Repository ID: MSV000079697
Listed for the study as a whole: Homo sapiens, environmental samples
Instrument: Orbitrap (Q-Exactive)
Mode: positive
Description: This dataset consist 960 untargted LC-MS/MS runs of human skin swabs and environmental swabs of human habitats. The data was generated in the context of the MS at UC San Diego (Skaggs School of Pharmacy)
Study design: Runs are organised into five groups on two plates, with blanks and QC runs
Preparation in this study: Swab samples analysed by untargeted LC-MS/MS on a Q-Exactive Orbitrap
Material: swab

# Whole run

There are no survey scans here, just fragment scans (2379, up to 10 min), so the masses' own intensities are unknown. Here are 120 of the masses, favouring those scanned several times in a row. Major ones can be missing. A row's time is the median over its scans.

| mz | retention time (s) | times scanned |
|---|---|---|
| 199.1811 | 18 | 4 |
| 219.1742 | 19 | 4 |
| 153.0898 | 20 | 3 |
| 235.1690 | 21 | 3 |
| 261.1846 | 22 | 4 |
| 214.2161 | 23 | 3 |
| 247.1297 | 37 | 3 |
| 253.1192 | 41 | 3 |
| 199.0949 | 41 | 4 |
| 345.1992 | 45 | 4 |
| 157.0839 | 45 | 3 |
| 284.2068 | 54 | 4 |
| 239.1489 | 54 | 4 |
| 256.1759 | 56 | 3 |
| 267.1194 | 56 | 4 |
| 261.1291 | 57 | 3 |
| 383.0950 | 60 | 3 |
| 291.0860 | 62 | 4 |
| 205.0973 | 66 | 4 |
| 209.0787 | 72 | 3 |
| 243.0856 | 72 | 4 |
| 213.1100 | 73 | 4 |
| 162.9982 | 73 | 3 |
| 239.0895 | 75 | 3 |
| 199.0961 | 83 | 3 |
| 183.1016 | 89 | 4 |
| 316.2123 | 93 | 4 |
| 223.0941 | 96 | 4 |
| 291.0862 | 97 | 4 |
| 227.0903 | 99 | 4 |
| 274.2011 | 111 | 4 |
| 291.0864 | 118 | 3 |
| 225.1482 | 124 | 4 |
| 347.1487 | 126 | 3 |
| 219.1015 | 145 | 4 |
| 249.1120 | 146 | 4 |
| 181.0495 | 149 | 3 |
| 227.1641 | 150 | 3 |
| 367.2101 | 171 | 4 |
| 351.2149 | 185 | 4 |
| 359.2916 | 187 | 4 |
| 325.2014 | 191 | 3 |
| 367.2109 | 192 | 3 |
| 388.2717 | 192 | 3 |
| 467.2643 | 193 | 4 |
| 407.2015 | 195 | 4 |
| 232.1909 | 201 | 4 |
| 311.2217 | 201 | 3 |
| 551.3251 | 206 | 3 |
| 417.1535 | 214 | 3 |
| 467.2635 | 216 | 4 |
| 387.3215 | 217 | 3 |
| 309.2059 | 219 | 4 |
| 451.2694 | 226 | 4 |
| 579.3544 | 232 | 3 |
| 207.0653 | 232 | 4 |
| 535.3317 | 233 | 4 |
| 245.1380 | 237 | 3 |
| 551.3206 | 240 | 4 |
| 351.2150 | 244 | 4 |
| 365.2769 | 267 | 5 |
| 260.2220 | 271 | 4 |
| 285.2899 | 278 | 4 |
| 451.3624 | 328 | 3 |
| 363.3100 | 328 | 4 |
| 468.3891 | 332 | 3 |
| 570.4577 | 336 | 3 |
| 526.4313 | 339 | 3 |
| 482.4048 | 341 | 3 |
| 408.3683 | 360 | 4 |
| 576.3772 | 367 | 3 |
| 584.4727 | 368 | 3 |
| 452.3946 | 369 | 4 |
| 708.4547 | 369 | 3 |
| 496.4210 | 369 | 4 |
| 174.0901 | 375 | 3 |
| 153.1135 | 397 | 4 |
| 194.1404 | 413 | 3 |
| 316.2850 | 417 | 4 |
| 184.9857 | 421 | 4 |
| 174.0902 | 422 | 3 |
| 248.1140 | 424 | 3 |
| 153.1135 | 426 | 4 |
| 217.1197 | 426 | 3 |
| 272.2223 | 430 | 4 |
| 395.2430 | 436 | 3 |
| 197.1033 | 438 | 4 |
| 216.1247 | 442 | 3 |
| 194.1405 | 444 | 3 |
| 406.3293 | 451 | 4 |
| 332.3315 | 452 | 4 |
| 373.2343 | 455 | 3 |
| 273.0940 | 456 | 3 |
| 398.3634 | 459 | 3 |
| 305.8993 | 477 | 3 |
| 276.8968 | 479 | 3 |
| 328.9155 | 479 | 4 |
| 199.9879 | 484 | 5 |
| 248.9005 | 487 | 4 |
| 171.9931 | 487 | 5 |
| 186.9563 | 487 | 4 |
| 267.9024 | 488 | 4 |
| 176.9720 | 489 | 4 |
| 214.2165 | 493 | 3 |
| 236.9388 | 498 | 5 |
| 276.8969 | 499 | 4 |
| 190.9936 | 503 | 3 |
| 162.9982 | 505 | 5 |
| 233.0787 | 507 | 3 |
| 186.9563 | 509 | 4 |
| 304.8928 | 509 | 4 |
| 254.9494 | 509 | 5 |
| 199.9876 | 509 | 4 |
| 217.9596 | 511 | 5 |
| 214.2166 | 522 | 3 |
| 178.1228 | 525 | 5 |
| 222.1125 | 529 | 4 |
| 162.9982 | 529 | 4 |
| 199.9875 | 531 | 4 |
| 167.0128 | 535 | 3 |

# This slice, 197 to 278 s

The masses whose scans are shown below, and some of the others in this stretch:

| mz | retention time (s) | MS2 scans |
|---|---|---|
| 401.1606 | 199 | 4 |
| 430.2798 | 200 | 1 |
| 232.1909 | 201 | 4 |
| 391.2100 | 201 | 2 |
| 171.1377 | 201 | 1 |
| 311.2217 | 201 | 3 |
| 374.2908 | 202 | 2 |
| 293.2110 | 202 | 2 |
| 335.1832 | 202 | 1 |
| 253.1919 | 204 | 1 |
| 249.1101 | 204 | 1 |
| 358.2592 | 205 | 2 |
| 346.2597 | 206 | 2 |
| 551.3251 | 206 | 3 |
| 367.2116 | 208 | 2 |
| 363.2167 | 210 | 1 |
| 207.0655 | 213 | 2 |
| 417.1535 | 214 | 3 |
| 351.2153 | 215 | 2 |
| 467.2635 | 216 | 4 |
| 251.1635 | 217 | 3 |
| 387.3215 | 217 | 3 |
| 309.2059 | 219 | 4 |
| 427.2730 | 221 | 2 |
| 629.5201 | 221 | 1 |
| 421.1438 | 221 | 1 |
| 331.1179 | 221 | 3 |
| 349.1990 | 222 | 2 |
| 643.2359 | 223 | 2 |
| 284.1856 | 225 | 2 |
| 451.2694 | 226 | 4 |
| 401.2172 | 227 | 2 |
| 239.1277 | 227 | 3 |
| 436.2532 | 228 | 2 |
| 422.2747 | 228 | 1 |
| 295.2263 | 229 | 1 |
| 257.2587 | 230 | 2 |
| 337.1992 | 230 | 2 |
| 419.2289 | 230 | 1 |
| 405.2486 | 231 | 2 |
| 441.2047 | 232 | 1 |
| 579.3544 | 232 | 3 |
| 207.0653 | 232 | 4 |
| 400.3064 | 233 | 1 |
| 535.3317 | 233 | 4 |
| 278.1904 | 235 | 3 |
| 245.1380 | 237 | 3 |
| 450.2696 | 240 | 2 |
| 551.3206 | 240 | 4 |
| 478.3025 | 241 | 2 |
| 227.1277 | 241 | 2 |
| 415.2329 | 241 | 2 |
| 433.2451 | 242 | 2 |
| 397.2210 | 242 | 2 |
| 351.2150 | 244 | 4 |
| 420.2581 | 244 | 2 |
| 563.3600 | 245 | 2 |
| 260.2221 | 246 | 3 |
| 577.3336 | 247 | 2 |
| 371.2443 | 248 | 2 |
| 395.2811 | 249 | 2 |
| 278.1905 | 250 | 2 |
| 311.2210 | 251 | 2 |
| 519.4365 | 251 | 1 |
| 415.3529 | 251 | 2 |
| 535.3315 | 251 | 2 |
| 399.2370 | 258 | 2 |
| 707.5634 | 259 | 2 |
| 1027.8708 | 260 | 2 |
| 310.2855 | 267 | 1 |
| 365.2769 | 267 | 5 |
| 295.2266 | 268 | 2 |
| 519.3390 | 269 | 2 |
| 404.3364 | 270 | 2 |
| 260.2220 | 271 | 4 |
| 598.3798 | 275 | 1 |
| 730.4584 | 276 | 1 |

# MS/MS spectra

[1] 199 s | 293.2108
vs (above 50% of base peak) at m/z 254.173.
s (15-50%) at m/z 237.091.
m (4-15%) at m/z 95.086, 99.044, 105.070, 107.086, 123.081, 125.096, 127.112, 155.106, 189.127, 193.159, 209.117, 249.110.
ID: The ion is C18H29O3+. Much of the strong signal is not assigned to this ion.

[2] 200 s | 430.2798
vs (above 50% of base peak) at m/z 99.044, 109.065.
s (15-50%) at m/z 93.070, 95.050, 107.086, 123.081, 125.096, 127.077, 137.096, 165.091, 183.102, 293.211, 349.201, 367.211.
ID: Likely formula C22H36O7 ([M+NH4]+, ion C22H40NO7+). A better scan would help confirm this.
Peaks: 367.211: C20H31O6+; 349.201: C20H29O5+; 293.211: C18H29O3+ (C4H11NO4 lost); 183.102: C10H15O3+; 165.091: C10H13O2+; 137.096: C9H13O+; 125.096: C8H13O+; 123.081: C8H11O+; 109.065: C7H9O+; 107.086: C8H11+; 99.044: C5H7O2+; 95.050: C6H7O+; 93.070: C7H9+

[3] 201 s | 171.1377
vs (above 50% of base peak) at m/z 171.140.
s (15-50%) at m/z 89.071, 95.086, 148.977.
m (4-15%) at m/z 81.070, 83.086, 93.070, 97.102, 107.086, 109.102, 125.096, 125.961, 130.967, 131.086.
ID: Losses from the precursor: C2H6O to 125.096. Small ions: 125.096 C8H13O+, 109.102 C8H13+, 97.102 C7H13+, 95.086 C7H11+, 83.086 C6H11+, 81.070 C6H9+.

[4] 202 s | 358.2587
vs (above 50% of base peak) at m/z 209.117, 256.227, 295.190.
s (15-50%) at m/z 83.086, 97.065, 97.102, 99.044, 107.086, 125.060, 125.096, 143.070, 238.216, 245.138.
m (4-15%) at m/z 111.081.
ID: Tentative composition C19H36NO5+. A better scan would help confirm this.
Peaks: 295.190: C17H27O4+; 256.227: C15H30NO2+ (C4H6O3 lost); 245.138: C12H21O5+ (C7H15N lost); 238.216: C15H28NO+ (C4H8O4 lost); 143.070: C7H11O3+; 125.096: C8H13O+; 125.060: C7H9O2+; 111.081: C7H11O+; 107.086: C8H11+; 99.044: C5H7O2+; 97.102: C7H13+; 97.065: C6H9O+; 83.086: C6H11+

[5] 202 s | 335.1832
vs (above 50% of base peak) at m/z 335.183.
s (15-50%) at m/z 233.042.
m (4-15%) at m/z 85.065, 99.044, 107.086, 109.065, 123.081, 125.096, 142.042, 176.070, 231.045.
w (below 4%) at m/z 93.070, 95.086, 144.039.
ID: Tentative composition C17H28NaO5+.
Peaks: 335.183: precursor; 142.042: C10H6O+•; 125.096: C8H13O+; 123.081: C8H11O+; 109.065: C7H9O+; 107.086: C8H11+; 99.044: C5H7O2+; 95.086: C7H11+; 93.070: C7H9+; 85.065: C5H9O+

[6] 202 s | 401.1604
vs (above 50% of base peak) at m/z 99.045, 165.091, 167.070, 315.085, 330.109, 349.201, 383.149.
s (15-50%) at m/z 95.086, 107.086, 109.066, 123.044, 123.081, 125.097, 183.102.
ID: Tentative composition C22H25O7+.
Peaks: 383.149: C22H23O6+ (H2O lost); 330.109: C18H18O6+•; 315.085: C17H15O6+ (C5H10O lost); 183.102: C10H15O3+; 167.070: C9H11O3+; 165.091: C10H13O2+; 125.097: C8H13O+; 123.081: C8H11O+; 123.044: C7H7O2+; 107.086: C8H11+; 99.045: C5H7O2+; 95.086: C7H11+

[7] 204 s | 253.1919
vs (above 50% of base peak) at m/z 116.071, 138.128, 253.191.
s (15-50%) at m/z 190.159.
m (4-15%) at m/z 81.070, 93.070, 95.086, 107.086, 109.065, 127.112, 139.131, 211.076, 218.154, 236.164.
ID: Tentative composition C14H25N2O2+.
Peaks: 253.191: precursor; 236.164: C14H22NO2+ (NH3 lost); 218.154: C14H20NO+ (H2O + NH3 lost); 190.159: C13H20N+ (CH5NO2 lost); 138.128: C9H16N+ (C5H9NO2 lost); 127.112: C8H15O+ (C6H10N2O lost); 116.071: C5H10NO2+ (C9H15N lost); 109.065: C7H9O+ (C7H16N2O lost); 107.086: C8H11+ (C6H14N2O2 lost); 95.086: C7H11+ (C7H14N2O2 lost); 93.070: C7H9+ (C7H16N2O2 lost); 81.070: C6H9+ (C8H16N2O2 lost)

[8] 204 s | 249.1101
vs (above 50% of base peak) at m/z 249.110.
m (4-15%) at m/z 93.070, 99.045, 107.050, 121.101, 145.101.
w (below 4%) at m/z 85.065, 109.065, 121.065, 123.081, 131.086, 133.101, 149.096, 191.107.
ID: Likely formula C12H18O4 ([M+Na]+, ion C12H18NaO4+). A better scan would help confirm this.
Peaks: 249.110: precursor; 191.107: C12H15O2+; 149.096: C10H13O+ (C2H5NaO3 lost); 145.101: C11H13+; 133.101: C10H13+ (C2H5NaO4 lost); 131.086: C10H11+; 123.081: C8H11O+ (C4H7NaO3 lost); 121.101: C9H13+ (C3H5NaO4 lost); 121.065: C8H9O+ (C4H9NaO3 lost); 109.065: C7H9O+ (C5H9NaO3 lost); 107.050: C7H7O+ (C5H11NaO3 lost); 99.045: C5H7O2+ (C7H11NaO2 lost); 93.070: C7H9+ (C5H9NaO4 lost); 85.065: C5H9O+ (C7H9NaO3 lost)

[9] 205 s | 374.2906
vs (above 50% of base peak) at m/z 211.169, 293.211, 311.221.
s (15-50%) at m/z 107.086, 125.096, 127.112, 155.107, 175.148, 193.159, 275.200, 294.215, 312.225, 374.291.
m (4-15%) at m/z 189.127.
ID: Tentative composition C20H40NO5+. A better scan would help confirm this.
Peaks: 374.291: precursor; 311.221: C18H31O4+; 293.211: C18H29O3+; 275.200: C18H27O2+; 211.169: C13H23O2+ (C7H17NO3 lost); 193.159: C13H21O+; 189.127: C13H17O+; 175.148: C13H19+; 155.107: C9H15O2+; 127.112: C8H15O+; 125.096: C8H13O+; 107.086: C8H11+

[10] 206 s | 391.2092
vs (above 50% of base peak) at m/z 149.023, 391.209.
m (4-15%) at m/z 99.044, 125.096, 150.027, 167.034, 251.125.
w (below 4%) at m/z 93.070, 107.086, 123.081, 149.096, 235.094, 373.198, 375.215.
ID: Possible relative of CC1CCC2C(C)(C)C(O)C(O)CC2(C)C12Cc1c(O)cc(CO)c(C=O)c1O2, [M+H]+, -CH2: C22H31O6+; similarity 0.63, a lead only.

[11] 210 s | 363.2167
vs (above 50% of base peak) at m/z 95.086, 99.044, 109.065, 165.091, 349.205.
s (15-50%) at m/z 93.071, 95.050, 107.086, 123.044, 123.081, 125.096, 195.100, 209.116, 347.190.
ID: The ion is C21H31O5+.
Peaks: 165.091: C10H13O2+ (C11H18O3 lost); 125.096: C8H13O+; 123.081: C8H11O+; 123.044: C7H7O2+; 109.065: C7H9O+; 107.086: C8H11+; 99.044: C5H7O2+; 95.086: C7H11+; 95.050: C6H7O+

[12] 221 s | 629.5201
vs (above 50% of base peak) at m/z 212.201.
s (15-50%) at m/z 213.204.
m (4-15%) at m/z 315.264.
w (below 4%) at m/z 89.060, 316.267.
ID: Tentative composition C34H69N4O6+.
Peaks: 315.264: C17H35N2O3+; 212.201: C13H26NO+

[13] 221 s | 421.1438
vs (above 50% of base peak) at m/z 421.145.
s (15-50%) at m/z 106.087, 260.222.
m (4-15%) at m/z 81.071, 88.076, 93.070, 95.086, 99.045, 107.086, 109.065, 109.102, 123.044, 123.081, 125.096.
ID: Small ions: 125.096 C8H13O+, 123.081 C8H11O+, 109.102 C8H13+, 109.065 C7H9O+, 107.086 C8H11+, 106.087 C4H12NO2+, 99.045 C5H7O2+, 95.086 C7H11+, 93.070 C7H9+, 88.076 C4H10NO+, 81.071 C6H9+.

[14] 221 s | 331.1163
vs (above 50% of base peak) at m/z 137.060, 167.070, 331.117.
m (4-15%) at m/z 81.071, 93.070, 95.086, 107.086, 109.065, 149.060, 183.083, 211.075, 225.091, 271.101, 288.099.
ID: Likely formula C18H18O6 ([M+H]+, ion C18H19O6+).
Peaks: 331.117: precursor; 288.099: C16H16O5+•; 225.091: C15H13O2+ (C3H6O4 lost); 211.075: C14H11O2+ (C4H8O4 lost); 167.070: C9H11O3+ (C9H8O3 lost); 149.060: C9H9O2+ (C9H10O4 lost); 137.060: C8H9O2+ (C10H10O4 lost); 109.065: C7H9O+; 107.086: C8H11+; 95.086: C7H11+; 93.070: C7H9+; 81.071: C6H9+

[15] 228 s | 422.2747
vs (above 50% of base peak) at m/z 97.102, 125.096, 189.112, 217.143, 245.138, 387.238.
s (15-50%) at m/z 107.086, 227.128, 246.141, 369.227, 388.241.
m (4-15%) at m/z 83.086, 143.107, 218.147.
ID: Tentative composition C20H40NO8+.
Peaks: 387.238: C20H35O7+ (H2O + NH3 lost); 369.227: C20H33O6+ (2 H2O + NH3 lost); 245.138: C12H21O5+ (C8H19NO3 lost); 227.128: C12H19O4+; 217.143: C11H21O4+; 189.112: C9H17O4+; 143.107: C8H15O2+; 125.096: C8H13O+; 107.086: C8H11+; 97.102: C7H13+; 83.086: C6H11+

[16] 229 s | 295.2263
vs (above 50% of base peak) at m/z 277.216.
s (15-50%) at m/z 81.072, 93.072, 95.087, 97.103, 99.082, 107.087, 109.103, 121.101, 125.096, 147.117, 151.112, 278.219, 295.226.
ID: Likely formula C18H30O3 ([M+H]+, ion C18H31O3+). A better scan would help confirm this.
Peaks: 295.226: precursor; 277.216: C18H29O2+ (H2O lost); 151.112: C10H15O+ (C8H16O2 lost); 147.117: C11H15+ (C7H16O3 lost); 125.096: C8H13O+ (C10H18O2 lost); 121.101: C9H13+ (C9H18O3 lost)

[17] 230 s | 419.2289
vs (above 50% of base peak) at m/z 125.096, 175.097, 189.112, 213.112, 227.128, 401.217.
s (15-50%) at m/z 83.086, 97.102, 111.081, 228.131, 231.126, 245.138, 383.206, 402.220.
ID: Tentative composition C20H35O9+.
Peaks: 401.217: C20H33O8+ (H2O lost); 383.206: C20H31O7+ (2 H2O lost); 245.138: C12H21O5+ (C8H14O4 lost); 227.128: C12H19O4+ (C8H16O5 lost); 213.112: C11H17O4+; 189.112: C9H17O4+; 175.097: C8H15O4+; 125.096: C8H13O+; 111.081: C7H11O+; 97.102: C7H13+; 83.086: C6H11+

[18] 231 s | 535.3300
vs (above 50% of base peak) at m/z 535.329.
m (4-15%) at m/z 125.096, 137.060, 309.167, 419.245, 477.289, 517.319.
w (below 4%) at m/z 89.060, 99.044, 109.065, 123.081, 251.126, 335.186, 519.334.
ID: Losses from the precursor: H2O to 517.319. Small ions: 125.096 C8H13O+, 123.081 C8H11O+, 109.065 C7H9O+, 99.044 C5H7O2+, 89.060 C4H9O2+. Commonly read as 89.060 (polyethylene glycol unit), though other structures fit.

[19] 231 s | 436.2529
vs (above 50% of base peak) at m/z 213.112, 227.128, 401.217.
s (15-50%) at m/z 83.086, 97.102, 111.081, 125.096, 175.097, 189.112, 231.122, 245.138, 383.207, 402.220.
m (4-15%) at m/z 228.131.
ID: Tentative composition C20H38NO9+.
Peaks: 401.217: C20H33O8+ (H2O + NH3 lost); 383.207: C20H31O7+ (2 H2O + NH3 lost); 245.138: C12H21O5+ (C8H17NO4 lost); 231.122: C11H19O5+; 227.128: C12H19O4+; 213.112: C11H17O4+; 189.112: C9H17O4+; 175.097: C8H15O4+; 125.096: C8H13O+; 111.081: C7H11O+; 97.102: C7H13+; 83.086: C6H11+

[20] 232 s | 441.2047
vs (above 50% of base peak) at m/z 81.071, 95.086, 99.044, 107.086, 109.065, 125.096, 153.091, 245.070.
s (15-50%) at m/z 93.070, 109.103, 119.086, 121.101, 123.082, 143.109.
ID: Small ions: 125.096 C8H13O+, 121.101 C9H13+, 119.086 C9H11+, 109.065 C7H9O+, 107.086 C8H11+, 99.044 C5H7O2+, 95.086 C7H11+, 93.070 C7H9+, 81.071 C6H9+.

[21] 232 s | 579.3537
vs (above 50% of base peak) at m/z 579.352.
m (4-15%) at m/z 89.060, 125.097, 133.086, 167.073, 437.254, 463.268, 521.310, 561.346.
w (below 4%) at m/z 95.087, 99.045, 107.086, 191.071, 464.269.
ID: Tentative composition C32H51O9+. A better scan would help confirm this.

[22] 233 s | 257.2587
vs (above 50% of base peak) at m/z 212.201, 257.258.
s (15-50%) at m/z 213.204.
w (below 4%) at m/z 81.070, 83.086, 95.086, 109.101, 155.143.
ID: Likely N-[3-(dimethylamino)propyl]decanamide, CCCCCCCCCC(=O)NCCCN(C)C (C15H32N2O, [M+H]+). Likely class: Fatty Acyls.
Peaks: 257.258: precursor; 212.201: C13H26NO+ (C2H7N lost)
Structure candidates for C15H32N2O [M+H]+, most likely first: N-[3-(dimethylamino)propyl]decanamide, CCCCCCCCCC(=O)NCCCN(C)C 78%; other 22%

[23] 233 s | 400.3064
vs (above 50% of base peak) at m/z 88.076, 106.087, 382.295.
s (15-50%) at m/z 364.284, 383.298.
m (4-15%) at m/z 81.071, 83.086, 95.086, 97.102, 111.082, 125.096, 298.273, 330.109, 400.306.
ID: Likely formula C22H41NO5 ([M+H]+, ion C22H42NO5+).
Peaks: 400.306: precursor; 382.295: C22H40NO4+ (H2O lost); 364.284: C22H38NO3+ (2 H2O lost); 298.273: C18H36NO2+ (C4H6O3 lost); 125.096: C8H13O+; 106.087: C4H12NO2+; 97.102: C7H13+; 95.086: C7H11+; 88.076: C4H10NO+; 83.086: C6H11+; 81.071: C6H9+

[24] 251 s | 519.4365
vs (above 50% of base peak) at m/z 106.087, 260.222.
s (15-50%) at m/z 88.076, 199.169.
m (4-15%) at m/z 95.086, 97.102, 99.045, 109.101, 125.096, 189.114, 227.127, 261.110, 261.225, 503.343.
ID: Tentatively N,N-bis(2-hydroxyethyl)decanamide, CCCCCCCCCC(=O)N(CCO)CCO (C14H29NO3, [2M+H]+). Likely class: Fatty Acyls. Another ion of the same compound would help confirm this.
Peaks: 260.222: C14H30NO3+; 227.127: C12H19O4+; 199.169: C12H23O2+; 125.096: C8H13O+; 109.101: C8H13+; 106.087: C4H12NO2+; 99.045: C5H7O2+; 97.102: C7H13+; 95.086: C7H11+; 88.076: C4H10NO+

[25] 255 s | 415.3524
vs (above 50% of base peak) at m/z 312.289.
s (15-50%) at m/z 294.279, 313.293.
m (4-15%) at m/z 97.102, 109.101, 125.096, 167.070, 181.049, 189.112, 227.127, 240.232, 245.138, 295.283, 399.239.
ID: Likely formula C23H46N2O4 ([M+H]+, ion C23H47N2O4+).
Peaks: 312.289: C19H38NO2+ (C4H9NO2 lost); 294.279: C19H36NO+ (C4H11NO3 lost); 240.232: C15H30NO+ (C8H17NO3 lost); 227.127: C12H19O4+; 189.112: C9H17O4+; 167.070: C9H11O3+; 125.096: C8H13O+; 109.101: C8H13+; 97.102: C7H13+

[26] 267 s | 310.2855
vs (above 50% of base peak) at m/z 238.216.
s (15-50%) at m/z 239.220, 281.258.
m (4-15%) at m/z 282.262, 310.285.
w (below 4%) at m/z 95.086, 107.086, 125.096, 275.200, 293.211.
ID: Formula candidates: C18H36N3O+, score 0.19.

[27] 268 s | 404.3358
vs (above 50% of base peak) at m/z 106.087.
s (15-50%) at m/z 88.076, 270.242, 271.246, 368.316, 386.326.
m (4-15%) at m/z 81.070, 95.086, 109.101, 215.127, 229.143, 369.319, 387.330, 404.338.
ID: Likely formula C22H45NO5 ([M+H]+, ion C22H46NO5+). Likely class: Fatty Acyls.
Peaks: 404.338: precursor; 386.326: C22H44NO4+ (H2O lost); 368.316: C22H42NO3+ (2 H2O lost); 270.242: C16H32NO2+ (C6H14O3 lost); 215.127: C11H19O4+; 109.101: C8H13+; 106.087: C4H12NO2+; 95.086: C7H11+; 88.076: C4H10NO+; 81.070: C6H9+
Structure candidates for C22H45NO5 [M+H]+, most likely first: CCCCCCCCC(O)C(O)CCCCCCCC(=O)N(CCO)CCO (in silico) 15%; other 85%

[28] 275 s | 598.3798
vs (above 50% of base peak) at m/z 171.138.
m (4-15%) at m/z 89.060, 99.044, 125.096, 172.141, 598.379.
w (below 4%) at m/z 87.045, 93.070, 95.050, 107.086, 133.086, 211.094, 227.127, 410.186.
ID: Small ions: 125.096 C8H13O+, 99.044 C5H7O2+, 89.060 C4H9O2+.

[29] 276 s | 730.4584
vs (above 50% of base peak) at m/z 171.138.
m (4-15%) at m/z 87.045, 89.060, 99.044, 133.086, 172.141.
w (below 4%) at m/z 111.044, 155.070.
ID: Likely formula C34H64O15 ([M+NH4]+, ion C34H68NO15+).
Peaks: 171.138: C10H19O2+; 133.086: C6H13O3+; 99.044: C5H7O2+; 89.060: C4H9O2+; 87.045: C4H7O2+
Structure candidates for C34H64O15 [M+NH4]+, most likely first: CCCCCCCC(=O)OCCOCCOCCOCCOCCOCCOCCOCCOCCOCCOC(=O)CCCCC(=O)O 46%; CCCCC(CC)C(=O)OCCOCCOCCOCCOCCOCCOCCOCCOCCOCCOC(=O)CCCCC(=O)O 8%; other 46%

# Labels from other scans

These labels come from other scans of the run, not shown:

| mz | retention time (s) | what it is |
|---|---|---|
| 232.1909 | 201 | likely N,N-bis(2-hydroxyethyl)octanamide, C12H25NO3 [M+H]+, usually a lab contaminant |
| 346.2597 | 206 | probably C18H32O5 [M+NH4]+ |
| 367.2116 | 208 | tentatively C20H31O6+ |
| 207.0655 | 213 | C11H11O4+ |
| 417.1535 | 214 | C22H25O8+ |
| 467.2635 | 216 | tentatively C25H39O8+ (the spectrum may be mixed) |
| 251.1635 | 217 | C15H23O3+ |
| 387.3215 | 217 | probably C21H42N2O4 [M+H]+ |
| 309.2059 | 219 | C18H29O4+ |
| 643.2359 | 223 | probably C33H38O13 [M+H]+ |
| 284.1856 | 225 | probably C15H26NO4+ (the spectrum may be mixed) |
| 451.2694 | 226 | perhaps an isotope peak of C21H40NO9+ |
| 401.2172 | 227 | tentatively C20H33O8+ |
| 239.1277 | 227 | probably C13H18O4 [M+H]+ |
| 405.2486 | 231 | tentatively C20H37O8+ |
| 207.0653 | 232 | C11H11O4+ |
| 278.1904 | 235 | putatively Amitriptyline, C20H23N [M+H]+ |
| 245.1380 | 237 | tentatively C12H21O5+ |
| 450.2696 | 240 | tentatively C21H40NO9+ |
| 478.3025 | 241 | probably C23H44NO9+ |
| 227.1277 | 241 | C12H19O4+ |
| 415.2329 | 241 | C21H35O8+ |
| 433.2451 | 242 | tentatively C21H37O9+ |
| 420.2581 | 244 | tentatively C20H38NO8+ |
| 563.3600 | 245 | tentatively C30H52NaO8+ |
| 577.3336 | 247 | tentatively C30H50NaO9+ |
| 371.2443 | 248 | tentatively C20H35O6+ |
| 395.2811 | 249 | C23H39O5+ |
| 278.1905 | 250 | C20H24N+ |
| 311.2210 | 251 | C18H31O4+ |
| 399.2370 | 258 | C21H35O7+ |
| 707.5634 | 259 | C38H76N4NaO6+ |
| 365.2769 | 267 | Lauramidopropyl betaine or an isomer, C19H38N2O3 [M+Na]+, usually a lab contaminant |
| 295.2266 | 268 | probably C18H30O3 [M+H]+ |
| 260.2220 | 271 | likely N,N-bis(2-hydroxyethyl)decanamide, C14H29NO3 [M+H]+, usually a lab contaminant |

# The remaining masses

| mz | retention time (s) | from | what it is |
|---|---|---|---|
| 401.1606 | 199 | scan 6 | tentatively C22H25O7+ |
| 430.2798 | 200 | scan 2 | probably C22H36O7 [M+NH4]+ |
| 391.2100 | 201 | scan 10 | no label |
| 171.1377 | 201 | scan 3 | no label |
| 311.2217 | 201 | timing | probably [M+H-H2O]+ of the molecule that gives 346.2597 (C18H32O5) |
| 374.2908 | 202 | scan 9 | tentatively C20H40NO5+ |
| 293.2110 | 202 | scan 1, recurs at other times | probably C18H29O3+ (the spectrum may be mixed) (perhaps background, or a peak's tail) |
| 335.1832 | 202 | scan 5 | tentatively C17H28NaO5+ |
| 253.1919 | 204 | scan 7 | tentatively C14H25N2O2+ |
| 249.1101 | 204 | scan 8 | probably C12H18O4 [M+Na]+ |
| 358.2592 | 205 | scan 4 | tentatively C19H36NO5+ |
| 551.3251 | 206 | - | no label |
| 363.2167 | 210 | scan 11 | C21H31O5+ |
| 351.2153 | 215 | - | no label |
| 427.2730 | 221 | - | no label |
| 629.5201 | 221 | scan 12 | tentatively C34H69N4O6+ |
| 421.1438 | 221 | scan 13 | no label |
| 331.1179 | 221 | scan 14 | probably C18H18O6 [M+H]+ |
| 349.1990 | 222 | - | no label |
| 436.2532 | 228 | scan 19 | tentatively C20H38NO9+ |
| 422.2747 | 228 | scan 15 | tentatively C20H40NO8+ |
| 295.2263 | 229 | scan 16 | probably C18H30O3 [M+H]+ |
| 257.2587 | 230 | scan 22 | likely N-[3-(dimethylamino)propyl]decanamide, C15H32N2O [M+H]+, usually a lab contaminant |
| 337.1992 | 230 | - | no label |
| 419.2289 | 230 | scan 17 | tentatively C20H35O9+ |
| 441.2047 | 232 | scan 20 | no label |
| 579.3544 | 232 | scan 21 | tentatively C32H51O9+ |
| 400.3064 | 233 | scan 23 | probably C22H41NO5 [M+H]+ |
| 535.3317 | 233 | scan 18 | no label |
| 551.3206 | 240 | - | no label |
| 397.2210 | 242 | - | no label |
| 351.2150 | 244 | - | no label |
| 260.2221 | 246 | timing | probably [M+H]+ of the molecule that gives 519.4365 (tentatively N,N-bis(2-hydroxyethyl)decanamide), usually a lab contaminant |
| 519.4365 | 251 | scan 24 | tentatively N,N-bis(2-hydroxyethyl)decanamide, C14H29NO3 [2M+H]+, usually a lab contaminant |
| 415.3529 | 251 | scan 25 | probably C23H46N2O4 [M+H]+ |
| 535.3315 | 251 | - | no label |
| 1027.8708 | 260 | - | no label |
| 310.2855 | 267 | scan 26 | no label |
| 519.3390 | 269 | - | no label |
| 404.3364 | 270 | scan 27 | probably C22H45NO5 [M+H]+ |
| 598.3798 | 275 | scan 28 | no label |
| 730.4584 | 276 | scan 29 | probably C34H64O15 [M+NH4]+ |

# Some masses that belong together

- At 206 s, 2 masses probably come from one molecule, C18H32O5: 346.2597 [M+NH4]+ and 311.2217 [M+H-H2O]+.
- At 251 s, 2 masses probably come from one molecule, tentatively N,N-bis(2-hydroxyethyl)decanamide (C14H29NO3), usually a lab contaminant: 519.4365 [2M+H]+ and 260.2221 [M+H]+.